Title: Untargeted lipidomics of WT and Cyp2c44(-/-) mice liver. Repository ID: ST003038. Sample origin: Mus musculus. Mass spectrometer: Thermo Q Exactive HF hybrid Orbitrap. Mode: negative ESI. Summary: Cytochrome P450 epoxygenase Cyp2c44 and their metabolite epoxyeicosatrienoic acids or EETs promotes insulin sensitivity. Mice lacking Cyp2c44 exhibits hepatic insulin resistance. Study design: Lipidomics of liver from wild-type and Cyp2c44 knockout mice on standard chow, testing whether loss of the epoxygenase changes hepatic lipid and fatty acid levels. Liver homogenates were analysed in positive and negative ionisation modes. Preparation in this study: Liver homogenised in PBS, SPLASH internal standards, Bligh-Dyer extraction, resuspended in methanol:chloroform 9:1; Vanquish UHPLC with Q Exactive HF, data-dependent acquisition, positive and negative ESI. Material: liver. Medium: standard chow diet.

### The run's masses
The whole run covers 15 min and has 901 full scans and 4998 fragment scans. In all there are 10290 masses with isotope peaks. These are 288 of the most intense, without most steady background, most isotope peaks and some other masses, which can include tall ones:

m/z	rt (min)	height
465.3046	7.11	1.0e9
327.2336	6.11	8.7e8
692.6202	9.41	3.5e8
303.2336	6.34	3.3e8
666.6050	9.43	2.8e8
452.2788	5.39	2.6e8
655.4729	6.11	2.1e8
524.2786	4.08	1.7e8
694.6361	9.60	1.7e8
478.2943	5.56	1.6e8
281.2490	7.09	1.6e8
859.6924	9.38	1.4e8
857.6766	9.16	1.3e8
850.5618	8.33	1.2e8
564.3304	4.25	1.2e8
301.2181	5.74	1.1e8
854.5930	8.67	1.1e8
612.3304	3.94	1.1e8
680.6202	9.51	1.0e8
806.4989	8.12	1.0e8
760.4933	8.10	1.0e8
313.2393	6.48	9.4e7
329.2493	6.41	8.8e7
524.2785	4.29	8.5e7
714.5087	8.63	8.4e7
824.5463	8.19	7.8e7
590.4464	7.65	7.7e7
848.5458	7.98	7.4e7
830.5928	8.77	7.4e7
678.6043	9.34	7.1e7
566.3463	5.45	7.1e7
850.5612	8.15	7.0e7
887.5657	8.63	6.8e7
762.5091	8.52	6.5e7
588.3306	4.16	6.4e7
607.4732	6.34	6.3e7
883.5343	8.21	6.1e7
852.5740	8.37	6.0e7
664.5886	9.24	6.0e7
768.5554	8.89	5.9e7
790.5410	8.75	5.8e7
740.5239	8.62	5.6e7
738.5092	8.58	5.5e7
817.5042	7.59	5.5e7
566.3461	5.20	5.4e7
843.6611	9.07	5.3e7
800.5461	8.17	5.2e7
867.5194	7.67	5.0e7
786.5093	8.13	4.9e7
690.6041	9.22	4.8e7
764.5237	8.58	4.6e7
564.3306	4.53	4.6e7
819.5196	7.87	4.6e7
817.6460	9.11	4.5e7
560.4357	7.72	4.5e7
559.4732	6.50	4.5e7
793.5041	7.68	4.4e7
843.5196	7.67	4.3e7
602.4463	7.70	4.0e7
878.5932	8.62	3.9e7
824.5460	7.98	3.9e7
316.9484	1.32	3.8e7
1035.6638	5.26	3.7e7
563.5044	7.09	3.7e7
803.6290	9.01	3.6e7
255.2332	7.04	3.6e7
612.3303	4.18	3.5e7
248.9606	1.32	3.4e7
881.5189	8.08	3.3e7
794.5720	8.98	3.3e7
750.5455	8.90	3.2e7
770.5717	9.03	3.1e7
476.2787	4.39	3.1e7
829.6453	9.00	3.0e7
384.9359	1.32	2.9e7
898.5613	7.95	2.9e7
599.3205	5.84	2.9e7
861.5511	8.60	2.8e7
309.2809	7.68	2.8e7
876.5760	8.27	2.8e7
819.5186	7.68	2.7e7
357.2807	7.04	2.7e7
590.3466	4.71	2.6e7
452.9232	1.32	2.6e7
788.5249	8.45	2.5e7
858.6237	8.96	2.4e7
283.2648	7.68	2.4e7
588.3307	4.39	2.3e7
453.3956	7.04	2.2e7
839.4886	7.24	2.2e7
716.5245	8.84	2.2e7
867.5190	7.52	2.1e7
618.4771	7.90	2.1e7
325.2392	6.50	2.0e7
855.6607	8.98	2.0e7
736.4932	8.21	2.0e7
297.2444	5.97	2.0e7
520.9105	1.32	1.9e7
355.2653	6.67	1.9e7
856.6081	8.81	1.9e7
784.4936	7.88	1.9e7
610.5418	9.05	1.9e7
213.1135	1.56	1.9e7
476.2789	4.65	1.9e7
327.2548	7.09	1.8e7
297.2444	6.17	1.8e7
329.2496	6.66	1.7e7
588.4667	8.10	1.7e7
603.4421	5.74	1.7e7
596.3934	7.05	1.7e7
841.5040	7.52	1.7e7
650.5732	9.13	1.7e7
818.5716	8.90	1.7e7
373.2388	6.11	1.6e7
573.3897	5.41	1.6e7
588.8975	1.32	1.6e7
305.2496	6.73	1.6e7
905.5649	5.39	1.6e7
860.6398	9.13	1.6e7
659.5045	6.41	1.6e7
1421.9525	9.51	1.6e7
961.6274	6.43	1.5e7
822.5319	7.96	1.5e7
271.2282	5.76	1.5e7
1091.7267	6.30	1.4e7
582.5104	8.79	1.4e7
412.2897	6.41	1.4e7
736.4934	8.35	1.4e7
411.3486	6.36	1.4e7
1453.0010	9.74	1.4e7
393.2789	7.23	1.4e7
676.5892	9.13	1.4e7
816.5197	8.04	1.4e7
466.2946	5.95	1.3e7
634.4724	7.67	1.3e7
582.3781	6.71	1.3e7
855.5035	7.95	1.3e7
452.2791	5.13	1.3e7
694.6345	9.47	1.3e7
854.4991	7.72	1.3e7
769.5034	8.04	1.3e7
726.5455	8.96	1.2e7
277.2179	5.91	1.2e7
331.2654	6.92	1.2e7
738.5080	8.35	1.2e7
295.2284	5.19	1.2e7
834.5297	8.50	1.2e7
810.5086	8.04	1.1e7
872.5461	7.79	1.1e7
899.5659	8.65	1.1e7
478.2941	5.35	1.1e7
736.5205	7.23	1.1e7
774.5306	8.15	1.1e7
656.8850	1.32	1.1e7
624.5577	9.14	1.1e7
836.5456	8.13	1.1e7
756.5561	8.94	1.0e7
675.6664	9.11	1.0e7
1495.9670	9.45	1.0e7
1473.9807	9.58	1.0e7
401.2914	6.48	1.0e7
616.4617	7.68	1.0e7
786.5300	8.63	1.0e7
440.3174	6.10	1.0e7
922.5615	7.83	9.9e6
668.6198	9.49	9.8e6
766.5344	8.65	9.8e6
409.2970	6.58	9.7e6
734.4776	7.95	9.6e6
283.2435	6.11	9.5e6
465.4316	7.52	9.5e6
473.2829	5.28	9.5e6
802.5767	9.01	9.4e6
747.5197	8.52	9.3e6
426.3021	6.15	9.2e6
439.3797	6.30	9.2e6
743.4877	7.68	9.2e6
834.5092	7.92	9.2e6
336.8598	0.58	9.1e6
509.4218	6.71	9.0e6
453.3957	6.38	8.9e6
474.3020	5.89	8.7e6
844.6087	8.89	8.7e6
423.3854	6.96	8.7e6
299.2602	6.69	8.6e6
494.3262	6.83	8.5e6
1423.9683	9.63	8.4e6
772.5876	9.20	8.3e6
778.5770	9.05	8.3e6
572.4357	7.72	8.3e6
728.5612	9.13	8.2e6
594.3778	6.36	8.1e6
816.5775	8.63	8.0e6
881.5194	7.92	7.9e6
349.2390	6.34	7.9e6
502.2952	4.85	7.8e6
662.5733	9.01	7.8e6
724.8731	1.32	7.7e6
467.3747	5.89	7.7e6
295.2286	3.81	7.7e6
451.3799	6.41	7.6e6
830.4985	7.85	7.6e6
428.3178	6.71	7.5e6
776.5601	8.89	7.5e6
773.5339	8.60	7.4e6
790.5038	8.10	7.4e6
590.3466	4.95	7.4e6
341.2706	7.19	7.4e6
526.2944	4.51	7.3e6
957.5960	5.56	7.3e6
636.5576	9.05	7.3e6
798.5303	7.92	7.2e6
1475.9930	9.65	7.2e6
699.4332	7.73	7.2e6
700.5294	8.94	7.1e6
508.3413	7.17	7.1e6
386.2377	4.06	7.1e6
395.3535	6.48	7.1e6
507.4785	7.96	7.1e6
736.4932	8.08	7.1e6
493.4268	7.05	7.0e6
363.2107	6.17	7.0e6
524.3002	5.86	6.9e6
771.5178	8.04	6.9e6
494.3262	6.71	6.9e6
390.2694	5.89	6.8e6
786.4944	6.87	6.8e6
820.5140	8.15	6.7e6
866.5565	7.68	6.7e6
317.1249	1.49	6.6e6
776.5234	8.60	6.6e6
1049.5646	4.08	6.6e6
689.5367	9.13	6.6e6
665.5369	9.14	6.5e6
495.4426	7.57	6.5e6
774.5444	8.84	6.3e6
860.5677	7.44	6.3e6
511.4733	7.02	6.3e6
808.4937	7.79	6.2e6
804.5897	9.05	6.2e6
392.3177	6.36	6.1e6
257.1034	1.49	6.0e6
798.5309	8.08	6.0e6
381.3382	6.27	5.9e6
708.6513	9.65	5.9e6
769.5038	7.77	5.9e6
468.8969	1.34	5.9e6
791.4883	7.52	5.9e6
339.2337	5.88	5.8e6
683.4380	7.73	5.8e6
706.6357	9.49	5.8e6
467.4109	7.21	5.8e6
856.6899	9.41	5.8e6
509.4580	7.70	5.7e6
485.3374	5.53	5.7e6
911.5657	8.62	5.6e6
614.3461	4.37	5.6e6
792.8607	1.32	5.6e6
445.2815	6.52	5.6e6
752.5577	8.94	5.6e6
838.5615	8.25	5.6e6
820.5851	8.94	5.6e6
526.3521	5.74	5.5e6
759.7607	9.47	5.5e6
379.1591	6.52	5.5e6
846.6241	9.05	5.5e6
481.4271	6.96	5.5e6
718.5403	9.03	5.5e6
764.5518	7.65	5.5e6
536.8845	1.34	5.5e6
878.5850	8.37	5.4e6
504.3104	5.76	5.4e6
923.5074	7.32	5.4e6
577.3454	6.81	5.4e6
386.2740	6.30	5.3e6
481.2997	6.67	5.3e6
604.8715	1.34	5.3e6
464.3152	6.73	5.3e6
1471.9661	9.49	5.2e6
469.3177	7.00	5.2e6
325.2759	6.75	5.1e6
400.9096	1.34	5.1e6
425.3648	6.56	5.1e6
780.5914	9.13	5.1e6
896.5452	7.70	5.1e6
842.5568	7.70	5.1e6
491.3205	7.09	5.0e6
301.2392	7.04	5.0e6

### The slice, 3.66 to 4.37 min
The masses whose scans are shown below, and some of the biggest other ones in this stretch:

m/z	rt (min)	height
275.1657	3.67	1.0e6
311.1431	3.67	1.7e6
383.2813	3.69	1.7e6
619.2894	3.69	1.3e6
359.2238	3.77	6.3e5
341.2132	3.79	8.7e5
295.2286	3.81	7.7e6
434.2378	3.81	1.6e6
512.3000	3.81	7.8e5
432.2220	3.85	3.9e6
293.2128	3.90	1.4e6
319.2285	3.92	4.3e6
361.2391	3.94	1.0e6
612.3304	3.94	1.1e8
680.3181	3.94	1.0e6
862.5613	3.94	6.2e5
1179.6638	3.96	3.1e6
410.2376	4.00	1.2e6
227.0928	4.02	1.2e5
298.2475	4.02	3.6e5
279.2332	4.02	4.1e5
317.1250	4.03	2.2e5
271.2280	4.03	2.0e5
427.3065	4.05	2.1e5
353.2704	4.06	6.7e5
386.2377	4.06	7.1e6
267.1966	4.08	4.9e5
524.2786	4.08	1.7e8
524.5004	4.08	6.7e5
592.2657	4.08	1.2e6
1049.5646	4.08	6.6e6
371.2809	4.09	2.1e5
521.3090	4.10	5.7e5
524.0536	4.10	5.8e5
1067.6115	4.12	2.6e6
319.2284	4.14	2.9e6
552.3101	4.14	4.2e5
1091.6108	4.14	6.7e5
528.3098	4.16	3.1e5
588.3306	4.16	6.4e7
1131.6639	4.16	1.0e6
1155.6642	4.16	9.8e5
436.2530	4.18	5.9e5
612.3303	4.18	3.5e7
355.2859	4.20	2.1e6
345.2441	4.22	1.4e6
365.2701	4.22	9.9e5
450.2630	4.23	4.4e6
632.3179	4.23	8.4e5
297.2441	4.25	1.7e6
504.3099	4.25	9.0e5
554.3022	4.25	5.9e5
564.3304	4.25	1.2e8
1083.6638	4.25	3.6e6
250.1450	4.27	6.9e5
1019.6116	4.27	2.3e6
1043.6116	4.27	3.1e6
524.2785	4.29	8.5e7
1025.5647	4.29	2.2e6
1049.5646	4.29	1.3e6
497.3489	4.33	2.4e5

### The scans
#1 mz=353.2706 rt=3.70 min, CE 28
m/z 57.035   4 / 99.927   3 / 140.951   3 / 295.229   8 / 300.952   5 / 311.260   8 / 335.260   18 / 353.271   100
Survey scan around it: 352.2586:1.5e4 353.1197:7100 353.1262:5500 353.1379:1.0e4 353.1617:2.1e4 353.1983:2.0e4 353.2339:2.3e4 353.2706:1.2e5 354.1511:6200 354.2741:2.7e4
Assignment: Ion formula C21H37O4-; adduct and structure open.
Fragment ions:
- 57.035 C3H5O-
- 295.229 C18H31O3- (C3H6O lost)
- 311.260 C19H35O3- (C2H2O lost)
- 335.260 C21H35O3- (H2O lost)
- 353.271 C21H37O4- precursor

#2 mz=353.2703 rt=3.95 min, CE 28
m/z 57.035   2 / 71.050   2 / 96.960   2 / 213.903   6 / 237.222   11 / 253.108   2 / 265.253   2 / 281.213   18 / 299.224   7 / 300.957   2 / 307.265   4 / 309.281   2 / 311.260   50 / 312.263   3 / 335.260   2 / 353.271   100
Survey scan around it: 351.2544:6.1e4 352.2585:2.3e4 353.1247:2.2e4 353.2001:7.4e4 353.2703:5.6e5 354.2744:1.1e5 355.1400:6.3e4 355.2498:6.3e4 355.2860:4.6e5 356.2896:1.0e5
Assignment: Ion formula C21H37O4-; adduct and structure open.
Fragment ions:
- 57.035 C3H5O-
- 237.222 C16H29O-
- 281.213 C17H29O3- (C4H8O lost)
- 299.224 C17H31O4- (C4H6 lost)
- 307.265 C20H35O2- (CH2O2 lost)
- 309.281 C20H37O2- (CO2 lost)
- 311.260 C19H35O3- (C2H2O lost)
- 335.260 C21H35O3- (H2O lost)
- 353.271 C21H37O4- precursor

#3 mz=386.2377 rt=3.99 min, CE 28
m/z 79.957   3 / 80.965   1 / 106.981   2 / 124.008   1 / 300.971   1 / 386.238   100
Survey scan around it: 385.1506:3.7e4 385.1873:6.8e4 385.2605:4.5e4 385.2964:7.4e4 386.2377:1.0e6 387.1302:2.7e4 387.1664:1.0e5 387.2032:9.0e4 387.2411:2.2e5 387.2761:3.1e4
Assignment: A weak lead: FA 18:2 amide of taurine, C20H37NO4S, [M-H]-.
Fragment ions:
- 80.965 HO3S-
- 106.981 C2H3O3S-
- 124.008 C2H6NO3S-
- 386.238 C20H36NO4S- precursor

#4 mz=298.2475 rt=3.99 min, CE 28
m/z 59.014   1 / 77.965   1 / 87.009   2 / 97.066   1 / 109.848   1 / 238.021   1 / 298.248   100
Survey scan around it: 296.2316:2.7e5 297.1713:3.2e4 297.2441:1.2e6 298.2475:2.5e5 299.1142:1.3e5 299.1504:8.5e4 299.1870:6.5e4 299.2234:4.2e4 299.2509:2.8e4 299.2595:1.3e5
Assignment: C18H33O3-; most likely C18H34O3 as [M-H]-. No structure assigned. What was isolated is the M+1 isotope of that ion.

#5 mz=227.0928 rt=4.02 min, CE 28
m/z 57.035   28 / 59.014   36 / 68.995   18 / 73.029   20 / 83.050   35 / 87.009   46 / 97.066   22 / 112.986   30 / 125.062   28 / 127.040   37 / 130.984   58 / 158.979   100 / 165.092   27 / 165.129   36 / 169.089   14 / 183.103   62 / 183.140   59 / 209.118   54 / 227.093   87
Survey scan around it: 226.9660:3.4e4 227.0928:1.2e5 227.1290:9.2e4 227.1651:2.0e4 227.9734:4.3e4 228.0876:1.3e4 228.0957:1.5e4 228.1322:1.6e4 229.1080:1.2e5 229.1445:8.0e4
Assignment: Ion formula probably C11H15O5-. The spectrum may be mixed.

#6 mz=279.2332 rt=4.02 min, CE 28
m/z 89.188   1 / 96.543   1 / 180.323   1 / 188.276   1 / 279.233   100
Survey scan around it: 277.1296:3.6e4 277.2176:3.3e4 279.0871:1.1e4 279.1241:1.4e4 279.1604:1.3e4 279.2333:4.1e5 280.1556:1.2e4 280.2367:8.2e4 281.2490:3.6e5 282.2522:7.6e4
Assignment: Ion formula probably C18H31O2-. A better scan would help confirm this.

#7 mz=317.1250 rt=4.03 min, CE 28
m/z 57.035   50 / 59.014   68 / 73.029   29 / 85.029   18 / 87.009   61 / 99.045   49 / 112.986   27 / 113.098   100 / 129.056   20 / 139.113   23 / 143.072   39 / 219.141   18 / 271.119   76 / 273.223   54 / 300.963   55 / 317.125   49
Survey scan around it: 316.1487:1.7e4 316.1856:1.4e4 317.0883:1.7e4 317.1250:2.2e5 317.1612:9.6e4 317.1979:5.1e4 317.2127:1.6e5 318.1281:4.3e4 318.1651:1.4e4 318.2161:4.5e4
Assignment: Ion formula probably C14H21O8-. The spectrum may be mixed.
Fragment ions:
- 57.035 C3H5O-
- 59.014 C2H3O2-
- 73.029 C3H5O2-
- 85.029 C4H5O2-
- 87.009 C3H3O3-
- 99.045 C5H7O2-
- 113.098 C7H13O-
- 129.056 C6H9O3-
- 139.113 C9H15O-
- 143.072 C7H11O3-
- 271.119 C13H19O6- (CH2O2 lost)
- 317.125 C14H21O8- precursor

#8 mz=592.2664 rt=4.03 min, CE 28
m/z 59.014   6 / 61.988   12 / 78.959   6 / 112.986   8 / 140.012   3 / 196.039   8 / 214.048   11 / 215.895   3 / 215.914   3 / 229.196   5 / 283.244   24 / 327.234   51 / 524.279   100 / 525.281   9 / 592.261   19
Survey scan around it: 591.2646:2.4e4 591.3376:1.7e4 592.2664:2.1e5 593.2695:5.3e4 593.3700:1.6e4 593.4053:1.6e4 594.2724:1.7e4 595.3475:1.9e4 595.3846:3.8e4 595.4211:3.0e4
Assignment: Ion formula probably C28H44NNaO9P-. Likely class: Glycerophospholipids. Another ion of the same compound would help confirm this.
Fragment ions:
- 59.014 C2H3O2-
- 78.959 O3P-
- 112.986 C2H2NaO4-
- 229.196 C17H25-
- 283.244 C21H31-
- 327.234 C22H31O2-
- 524.279 C27H43NO7P- (CHNaO2 lost)
- 592.261 C28H44NNaO9P- precursor

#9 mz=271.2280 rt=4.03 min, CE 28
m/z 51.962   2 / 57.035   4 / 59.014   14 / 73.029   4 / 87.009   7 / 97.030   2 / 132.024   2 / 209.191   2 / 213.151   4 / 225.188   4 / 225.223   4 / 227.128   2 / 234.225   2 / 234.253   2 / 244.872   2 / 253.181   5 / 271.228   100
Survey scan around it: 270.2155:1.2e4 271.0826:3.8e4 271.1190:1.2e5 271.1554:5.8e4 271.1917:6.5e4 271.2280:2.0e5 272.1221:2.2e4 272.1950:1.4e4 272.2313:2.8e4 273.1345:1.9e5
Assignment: Ion formula probably C16H31O3-. The spectrum may be mixed.
Fragment ions:
- 57.035 C3H5O-
- 59.014 C2H3O2-
- 73.029 C3H5O2-
- 87.009 C3H3O3-
- 97.030 C5H5O2-
- 209.191 C14H25O- (C2H6O2 lost)
- 213.151 C12H21O3- (C4H10 lost)
- 225.223 C15H29O- (CH2O2 lost)
- 271.228 C16H31O3- precursor

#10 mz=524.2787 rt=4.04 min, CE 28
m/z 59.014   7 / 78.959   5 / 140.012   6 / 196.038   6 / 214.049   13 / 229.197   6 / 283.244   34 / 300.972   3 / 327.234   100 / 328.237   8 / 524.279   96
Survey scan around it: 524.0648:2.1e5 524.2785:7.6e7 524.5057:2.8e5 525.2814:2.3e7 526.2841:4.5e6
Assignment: Level 3: LPE 22:6 | C27H44NO7P | [M-H]-. The chain is known only by its carbons and double bonds.
Fragment ions:
- 59.014 C2H3O2-
- 78.959 O3P-
- 140.012 C2H7NO4P-
- 196.038 C5H11NO5P-
- 214.049 C5H13NO6P-
- 229.197 C17H25-
- 283.244 C21H31-
- 327.234 C22H31O2-
- 524.279 C27H43NO7P- precursor

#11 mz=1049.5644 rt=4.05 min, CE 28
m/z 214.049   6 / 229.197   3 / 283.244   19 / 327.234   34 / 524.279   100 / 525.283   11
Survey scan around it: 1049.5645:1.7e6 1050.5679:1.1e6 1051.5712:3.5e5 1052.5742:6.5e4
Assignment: Comes out with scan 10, and together they fit one molecule, C27H44NO7P, as [M-H]- there and [2M-H]- here. That would make the ion C54H87N2O14P2-.

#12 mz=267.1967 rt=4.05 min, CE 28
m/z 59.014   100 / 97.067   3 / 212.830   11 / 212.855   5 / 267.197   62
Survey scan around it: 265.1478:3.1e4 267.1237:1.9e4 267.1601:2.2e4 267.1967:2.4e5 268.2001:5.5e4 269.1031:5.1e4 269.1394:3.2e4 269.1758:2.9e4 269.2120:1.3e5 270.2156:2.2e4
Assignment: Ion formula probably C16H27O3-.
Fragment ions:
- 59.014 C2H3O2-
- 267.197 C16H27O3- precursor

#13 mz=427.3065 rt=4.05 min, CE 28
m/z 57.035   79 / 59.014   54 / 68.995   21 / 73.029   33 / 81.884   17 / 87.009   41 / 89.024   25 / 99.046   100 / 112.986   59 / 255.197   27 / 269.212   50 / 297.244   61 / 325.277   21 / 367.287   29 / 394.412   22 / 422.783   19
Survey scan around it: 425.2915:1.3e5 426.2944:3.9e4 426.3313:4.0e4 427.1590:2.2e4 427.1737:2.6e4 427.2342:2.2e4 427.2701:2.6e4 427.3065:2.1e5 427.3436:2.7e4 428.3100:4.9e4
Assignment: Ion formula probably C24H43O6-.
Fragment ions:
- 57.035 C3H5O-
- 59.014 C2H3O2-
- 73.029 C3H5O2-
- 87.009 C3H3O3-
- 89.024 C3H5O3-
- 99.046 C5H7O2-
- 255.197 C15H27O3-
- 269.212 C16H29O3-
- 297.244 C18H33O3-
- 325.277 C20H37O3-
- 367.287 C22H39O4- (C2H4O2 lost)

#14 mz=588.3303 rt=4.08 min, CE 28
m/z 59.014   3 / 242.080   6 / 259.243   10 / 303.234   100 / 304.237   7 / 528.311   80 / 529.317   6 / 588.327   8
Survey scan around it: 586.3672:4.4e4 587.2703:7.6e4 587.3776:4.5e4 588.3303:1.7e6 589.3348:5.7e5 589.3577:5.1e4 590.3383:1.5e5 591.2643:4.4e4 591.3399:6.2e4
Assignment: lysophosphatidylcholine; LPC 20:4; C28H50NO7P; [M+HCOO]-. The chain is known only by its carbons and double bonds.
Fragment ions:
- 242.080 C7H17NO6P-
- 259.243 C19H31-
- 303.234 C20H31O2-
- 528.311 C27H47NO7P- (C2H4O2 lost)
- 588.327 C29H51NO9P- precursor

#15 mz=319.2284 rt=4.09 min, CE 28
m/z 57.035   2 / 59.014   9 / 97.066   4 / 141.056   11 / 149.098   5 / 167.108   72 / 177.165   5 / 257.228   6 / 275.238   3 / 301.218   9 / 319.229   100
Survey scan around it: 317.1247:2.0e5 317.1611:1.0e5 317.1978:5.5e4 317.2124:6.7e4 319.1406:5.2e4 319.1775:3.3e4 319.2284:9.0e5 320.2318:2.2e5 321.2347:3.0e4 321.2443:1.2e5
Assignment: Ion formula C20H31O3-; adduct and structure open. Likely class: Fatty Acyls.
Fragment ions:
- 59.014 C2H3O2-
- 97.066 C6H9O-
- 141.056 C7H9O3-
- 149.098 C10H13O-
- 167.108 C10H15O2-
- 177.165 C13H21-
- 257.228 C19H29- (CH2O3 lost)
- 301.218 C20H29O2- (H2O lost)
- 319.229 C20H31O3- precursor

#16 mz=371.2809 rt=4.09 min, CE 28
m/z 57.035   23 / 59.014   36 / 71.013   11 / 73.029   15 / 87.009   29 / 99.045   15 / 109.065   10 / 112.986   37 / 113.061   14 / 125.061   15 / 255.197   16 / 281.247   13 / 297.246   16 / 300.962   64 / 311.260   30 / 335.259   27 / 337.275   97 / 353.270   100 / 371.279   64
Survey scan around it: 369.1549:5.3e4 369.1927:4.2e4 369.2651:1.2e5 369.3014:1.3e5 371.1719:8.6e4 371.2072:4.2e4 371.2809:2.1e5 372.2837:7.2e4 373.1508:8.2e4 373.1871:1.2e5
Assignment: Ion formula C21H39O5-; adduct and structure open.
Fragment ions:
- 57.035 C3H5O-
- 59.014 C2H3O2-
- 73.029 C3H5O2-
- 87.009 C3H3O3-
- 99.045 C5H7O2-
- 109.065 C7H9O-
- 113.061 C6H9O2-
- 125.061 C7H9O2-
- 255.197 C15H27O3-
- 311.260 C19H35O3- (C2H4O2 lost)
- 335.259 C21H35O3- (2 H2O lost)
- 353.270 C21H37O4- (H2O lost)
- 371.279 C21H39O5- precursor

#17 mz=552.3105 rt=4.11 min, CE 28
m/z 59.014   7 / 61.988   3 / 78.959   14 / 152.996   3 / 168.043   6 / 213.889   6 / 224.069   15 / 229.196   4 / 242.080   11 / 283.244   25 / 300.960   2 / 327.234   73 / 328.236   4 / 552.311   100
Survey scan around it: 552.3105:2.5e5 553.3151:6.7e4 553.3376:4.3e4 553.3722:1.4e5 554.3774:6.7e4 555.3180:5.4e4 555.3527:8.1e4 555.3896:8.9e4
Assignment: Ion formula C29H47NO7P-; adduct and structure open. Likely class: Glycerophospholipids.
Fragment ions:
- 59.014 C2H3O2-
- 78.959 O3P-
- 152.996 C3H6O5P-
- 168.043 C4H11NO4P-
- 224.069 C7H15NO5P-
- 229.196 C17H25-
- 242.080 C7H17NO6P-
- 283.244 C21H31-
- 327.234 C22H31O2-
- 552.311 C29H47NO7P- precursor

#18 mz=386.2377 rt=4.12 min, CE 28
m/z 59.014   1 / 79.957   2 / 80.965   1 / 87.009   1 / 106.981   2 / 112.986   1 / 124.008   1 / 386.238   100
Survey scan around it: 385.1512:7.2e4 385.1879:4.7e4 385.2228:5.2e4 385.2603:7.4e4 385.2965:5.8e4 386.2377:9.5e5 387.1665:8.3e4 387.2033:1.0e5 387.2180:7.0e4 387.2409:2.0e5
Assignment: Ion formula C20H36NO4S-; adduct and structure open.
Fragment ions:
- 59.014 C2H3O2-
- 80.965 HO3S-
- 87.009 C3H3O3-
- 106.981 C2H3O3S-
- 124.008 C2H6NO3S-
- 386.238 C20H36NO4S- precursor

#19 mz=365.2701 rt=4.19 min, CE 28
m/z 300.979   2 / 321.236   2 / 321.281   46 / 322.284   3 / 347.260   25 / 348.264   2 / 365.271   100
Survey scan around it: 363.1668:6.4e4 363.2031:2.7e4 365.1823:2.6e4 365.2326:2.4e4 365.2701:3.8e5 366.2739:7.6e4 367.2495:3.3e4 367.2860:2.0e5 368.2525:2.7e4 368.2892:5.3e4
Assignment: Ion formula C22H37O4-; adduct and structure open.
Fragment ions:
- 321.281 C21H37O2- (CO2 lost)
- 347.260 C22H35O3- (H2O lost)
- 365.271 C22H37O4- precursor

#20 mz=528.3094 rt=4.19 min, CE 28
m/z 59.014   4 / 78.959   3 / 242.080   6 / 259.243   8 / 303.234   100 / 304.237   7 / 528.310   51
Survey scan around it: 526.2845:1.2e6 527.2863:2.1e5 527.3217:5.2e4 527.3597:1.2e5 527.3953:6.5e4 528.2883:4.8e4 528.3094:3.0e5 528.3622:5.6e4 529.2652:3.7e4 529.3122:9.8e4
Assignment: Appears at about the same time as scan 14, which has this ion among its fragments, so it may be a piece broken off in the ion source. From this scan alone: C27H47NO7P-; most likely C27H48NO7P as [M-H]-. No structure assigned. Likely class: Glycerophospholipids.
Fragment ions:
- 242.080 C7H17NO6P-
- 259.243 C19H31-
- 303.234 C20H31O2-
- 528.310 C27H47NO7P- precursor

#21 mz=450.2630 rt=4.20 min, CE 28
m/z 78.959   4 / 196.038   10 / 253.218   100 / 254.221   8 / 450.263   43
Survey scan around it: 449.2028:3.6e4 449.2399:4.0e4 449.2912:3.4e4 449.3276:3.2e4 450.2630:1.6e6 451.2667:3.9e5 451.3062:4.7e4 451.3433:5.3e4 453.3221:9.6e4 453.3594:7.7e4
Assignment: [M-H]- of LPE 16:1, C21H42NO7P (rule-based lipid annotation).
Fragment ions:
- 196.038 C5H11NO5P-
- 253.218 C16H29O2-
- 450.263 C21H41NO7P- precursor

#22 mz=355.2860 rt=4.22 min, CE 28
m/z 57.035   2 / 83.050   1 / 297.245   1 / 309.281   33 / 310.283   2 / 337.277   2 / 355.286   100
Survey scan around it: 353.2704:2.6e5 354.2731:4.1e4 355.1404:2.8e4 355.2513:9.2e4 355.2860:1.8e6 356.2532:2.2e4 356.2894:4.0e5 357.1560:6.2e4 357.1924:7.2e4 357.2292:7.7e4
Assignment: Ion formula C21H39O4-; adduct and structure open.
Fragment ions:
- 57.035 C3H5O-
- 309.281 C20H37O2- (CH2O2 lost)
- 355.286 C21H39O4- precursor

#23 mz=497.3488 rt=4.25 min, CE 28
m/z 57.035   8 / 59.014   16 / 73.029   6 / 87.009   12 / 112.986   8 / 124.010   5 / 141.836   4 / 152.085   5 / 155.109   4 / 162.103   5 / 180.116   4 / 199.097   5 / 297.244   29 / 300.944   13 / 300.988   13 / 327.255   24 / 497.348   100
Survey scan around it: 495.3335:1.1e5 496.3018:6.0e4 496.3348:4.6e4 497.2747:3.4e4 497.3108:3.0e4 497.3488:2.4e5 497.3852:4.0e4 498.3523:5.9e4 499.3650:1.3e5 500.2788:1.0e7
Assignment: Ion formula probably C28H49O7-.
Fragment ions:
- 57.035 C3H5O-
- 59.014 C2H3O2-
- 73.029 C3H5O2-
- 87.009 C3H3O3-
- 152.085 C9H12O2-•
- 155.109 C9H15O2-
- 180.116 C11H16O2-•
- 199.097 C10H15O4-
- 297.244 C18H33O3-
- 327.255 C19H35O4-
- 497.348 C28H49O7- precursor

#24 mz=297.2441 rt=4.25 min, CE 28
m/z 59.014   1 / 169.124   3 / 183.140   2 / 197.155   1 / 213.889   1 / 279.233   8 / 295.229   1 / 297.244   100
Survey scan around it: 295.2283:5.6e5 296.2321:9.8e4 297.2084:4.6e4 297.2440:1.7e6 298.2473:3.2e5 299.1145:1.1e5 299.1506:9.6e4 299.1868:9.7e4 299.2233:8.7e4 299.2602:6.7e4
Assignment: Ion formula C18H33O3-; adduct and structure open. Likely class: Fatty Acyls.
Fragment ions:
- 59.014 C2H3O2-
- 169.124 C10H17O2-
- 183.140 C11H19O2-
- 197.155 C12H21O2-
- 279.233 C18H31O2- (H2O lost)
- 297.244 C18H33O3- precursor

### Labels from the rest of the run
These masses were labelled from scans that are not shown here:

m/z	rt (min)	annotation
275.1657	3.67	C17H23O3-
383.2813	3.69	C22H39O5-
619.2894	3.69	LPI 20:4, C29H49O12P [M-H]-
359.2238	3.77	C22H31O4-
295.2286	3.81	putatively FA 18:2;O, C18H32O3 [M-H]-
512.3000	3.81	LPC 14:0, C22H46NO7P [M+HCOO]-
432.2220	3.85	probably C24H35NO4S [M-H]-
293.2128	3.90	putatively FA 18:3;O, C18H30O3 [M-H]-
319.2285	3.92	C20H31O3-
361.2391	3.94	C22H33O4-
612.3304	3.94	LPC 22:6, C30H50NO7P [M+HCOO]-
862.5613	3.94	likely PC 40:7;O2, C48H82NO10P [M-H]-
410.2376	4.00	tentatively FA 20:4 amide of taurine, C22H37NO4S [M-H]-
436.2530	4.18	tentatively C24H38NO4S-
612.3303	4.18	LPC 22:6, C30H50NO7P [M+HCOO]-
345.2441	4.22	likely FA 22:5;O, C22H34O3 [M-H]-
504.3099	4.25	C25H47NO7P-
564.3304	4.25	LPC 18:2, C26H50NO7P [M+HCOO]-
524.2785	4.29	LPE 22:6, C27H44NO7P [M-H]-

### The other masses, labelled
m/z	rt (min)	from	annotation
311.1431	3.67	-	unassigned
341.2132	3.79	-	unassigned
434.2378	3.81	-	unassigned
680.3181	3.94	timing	probably [M+HCOO+HCOONa]- of the molecule that gives 612.3304 (LPC 22:6)
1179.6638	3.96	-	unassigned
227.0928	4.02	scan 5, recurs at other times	tentatively C11H15O5- (the spectrum may be mixed) (perhaps background, or a peak's tail)
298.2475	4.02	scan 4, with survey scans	probably an isotope peak of 297.2441
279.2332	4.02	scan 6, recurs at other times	tentatively C18H31O2- (perhaps background, or a peak's tail)
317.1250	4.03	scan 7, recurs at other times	tentatively C14H21O8- (the spectrum may be mixed) (perhaps background, or a peak's tail)
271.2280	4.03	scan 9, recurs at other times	tentatively C16H31O3- (the spectrum may be mixed) (perhaps background, or a peak's tail)
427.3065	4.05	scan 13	tentatively C24H43O6-
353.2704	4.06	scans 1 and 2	C21H37O4-
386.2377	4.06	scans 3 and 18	tentatively FA 18:2 amide of taurine, C20H37NO4S [M-H]-
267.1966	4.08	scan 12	tentatively C16H27O3-
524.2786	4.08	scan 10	LPE 22:6, C27H44NO7P [M-H]-
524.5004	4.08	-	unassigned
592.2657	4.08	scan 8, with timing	probably [M-H+HCOONa]- of the molecule that gives 524.2786 (LPE 22:6)
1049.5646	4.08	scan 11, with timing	probably [2M-H]- of the molecule that gives 524.2786 (LPE 22:6)
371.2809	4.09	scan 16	C21H39O5-
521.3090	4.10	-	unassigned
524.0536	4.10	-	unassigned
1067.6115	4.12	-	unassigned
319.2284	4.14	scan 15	C20H31O3-
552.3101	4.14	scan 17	C29H47NO7P-
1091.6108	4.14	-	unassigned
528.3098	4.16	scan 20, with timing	C27H47NO7P-, probably an in-source fragment of the molecule that gives 588.3306 (LPC 20:4)
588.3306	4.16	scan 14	LPC 20:4, C28H50NO7P [M+HCOO]-
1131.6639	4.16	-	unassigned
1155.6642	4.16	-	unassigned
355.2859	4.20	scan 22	C21H39O4-
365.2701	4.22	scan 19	C22H37O4-
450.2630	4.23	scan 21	LPE 16:1, C21H42NO7P [M-H]-
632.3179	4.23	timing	probably [M+HCOO+HCOONa]- of the molecule that gives 564.3304 (LPC 18:2)
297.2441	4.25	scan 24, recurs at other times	C18H33O3- (perhaps background, or a peak's tail)
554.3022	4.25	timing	probably [M+Cl]- of the molecule that gives 564.3304 (LPC 18:2)
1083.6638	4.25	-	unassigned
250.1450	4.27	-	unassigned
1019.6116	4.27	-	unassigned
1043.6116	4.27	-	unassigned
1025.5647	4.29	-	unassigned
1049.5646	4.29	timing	probably [2M-H]- of the molecule that gives 524.2785 (LPE 22:6)
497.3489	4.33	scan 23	tentatively C28H49O7-

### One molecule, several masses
- At 3.94 min, 2 masses probably come from one molecule, LPC 22:6 (C30H50NO7P): 612.3304 [M+HCOO]- and 680.3181 [M+HCOO+HCOONa]-.
- At 4.08 min, 3 masses probably come from one molecule, LPE 22:6 (C27H44NO7P): 524.2786 [M-H]-, 592.2657 [M-H+HCOONa]- and 1049.5646 [2M-H]-.
- At 4.16 min, 2 masses probably come from one molecule, LPC 20:4 (C28H50NO7P): 588.3306 [M+HCOO]- and 528.3098 fragment.
- At 4.25 min, 3 masses probably come from one molecule, LPC 18:2 (C26H50NO7P): 564.3304 [M+HCOO]-, 554.3022 [M+Cl]- and 632.3179 [M+HCOO+HCOONa]-.
- At 4.29 min, 2 masses probably come from one molecule, LPE 22:6 (C27H44NO7P): 524.2785 [M-H]- and 1049.5646 [2M-H]-.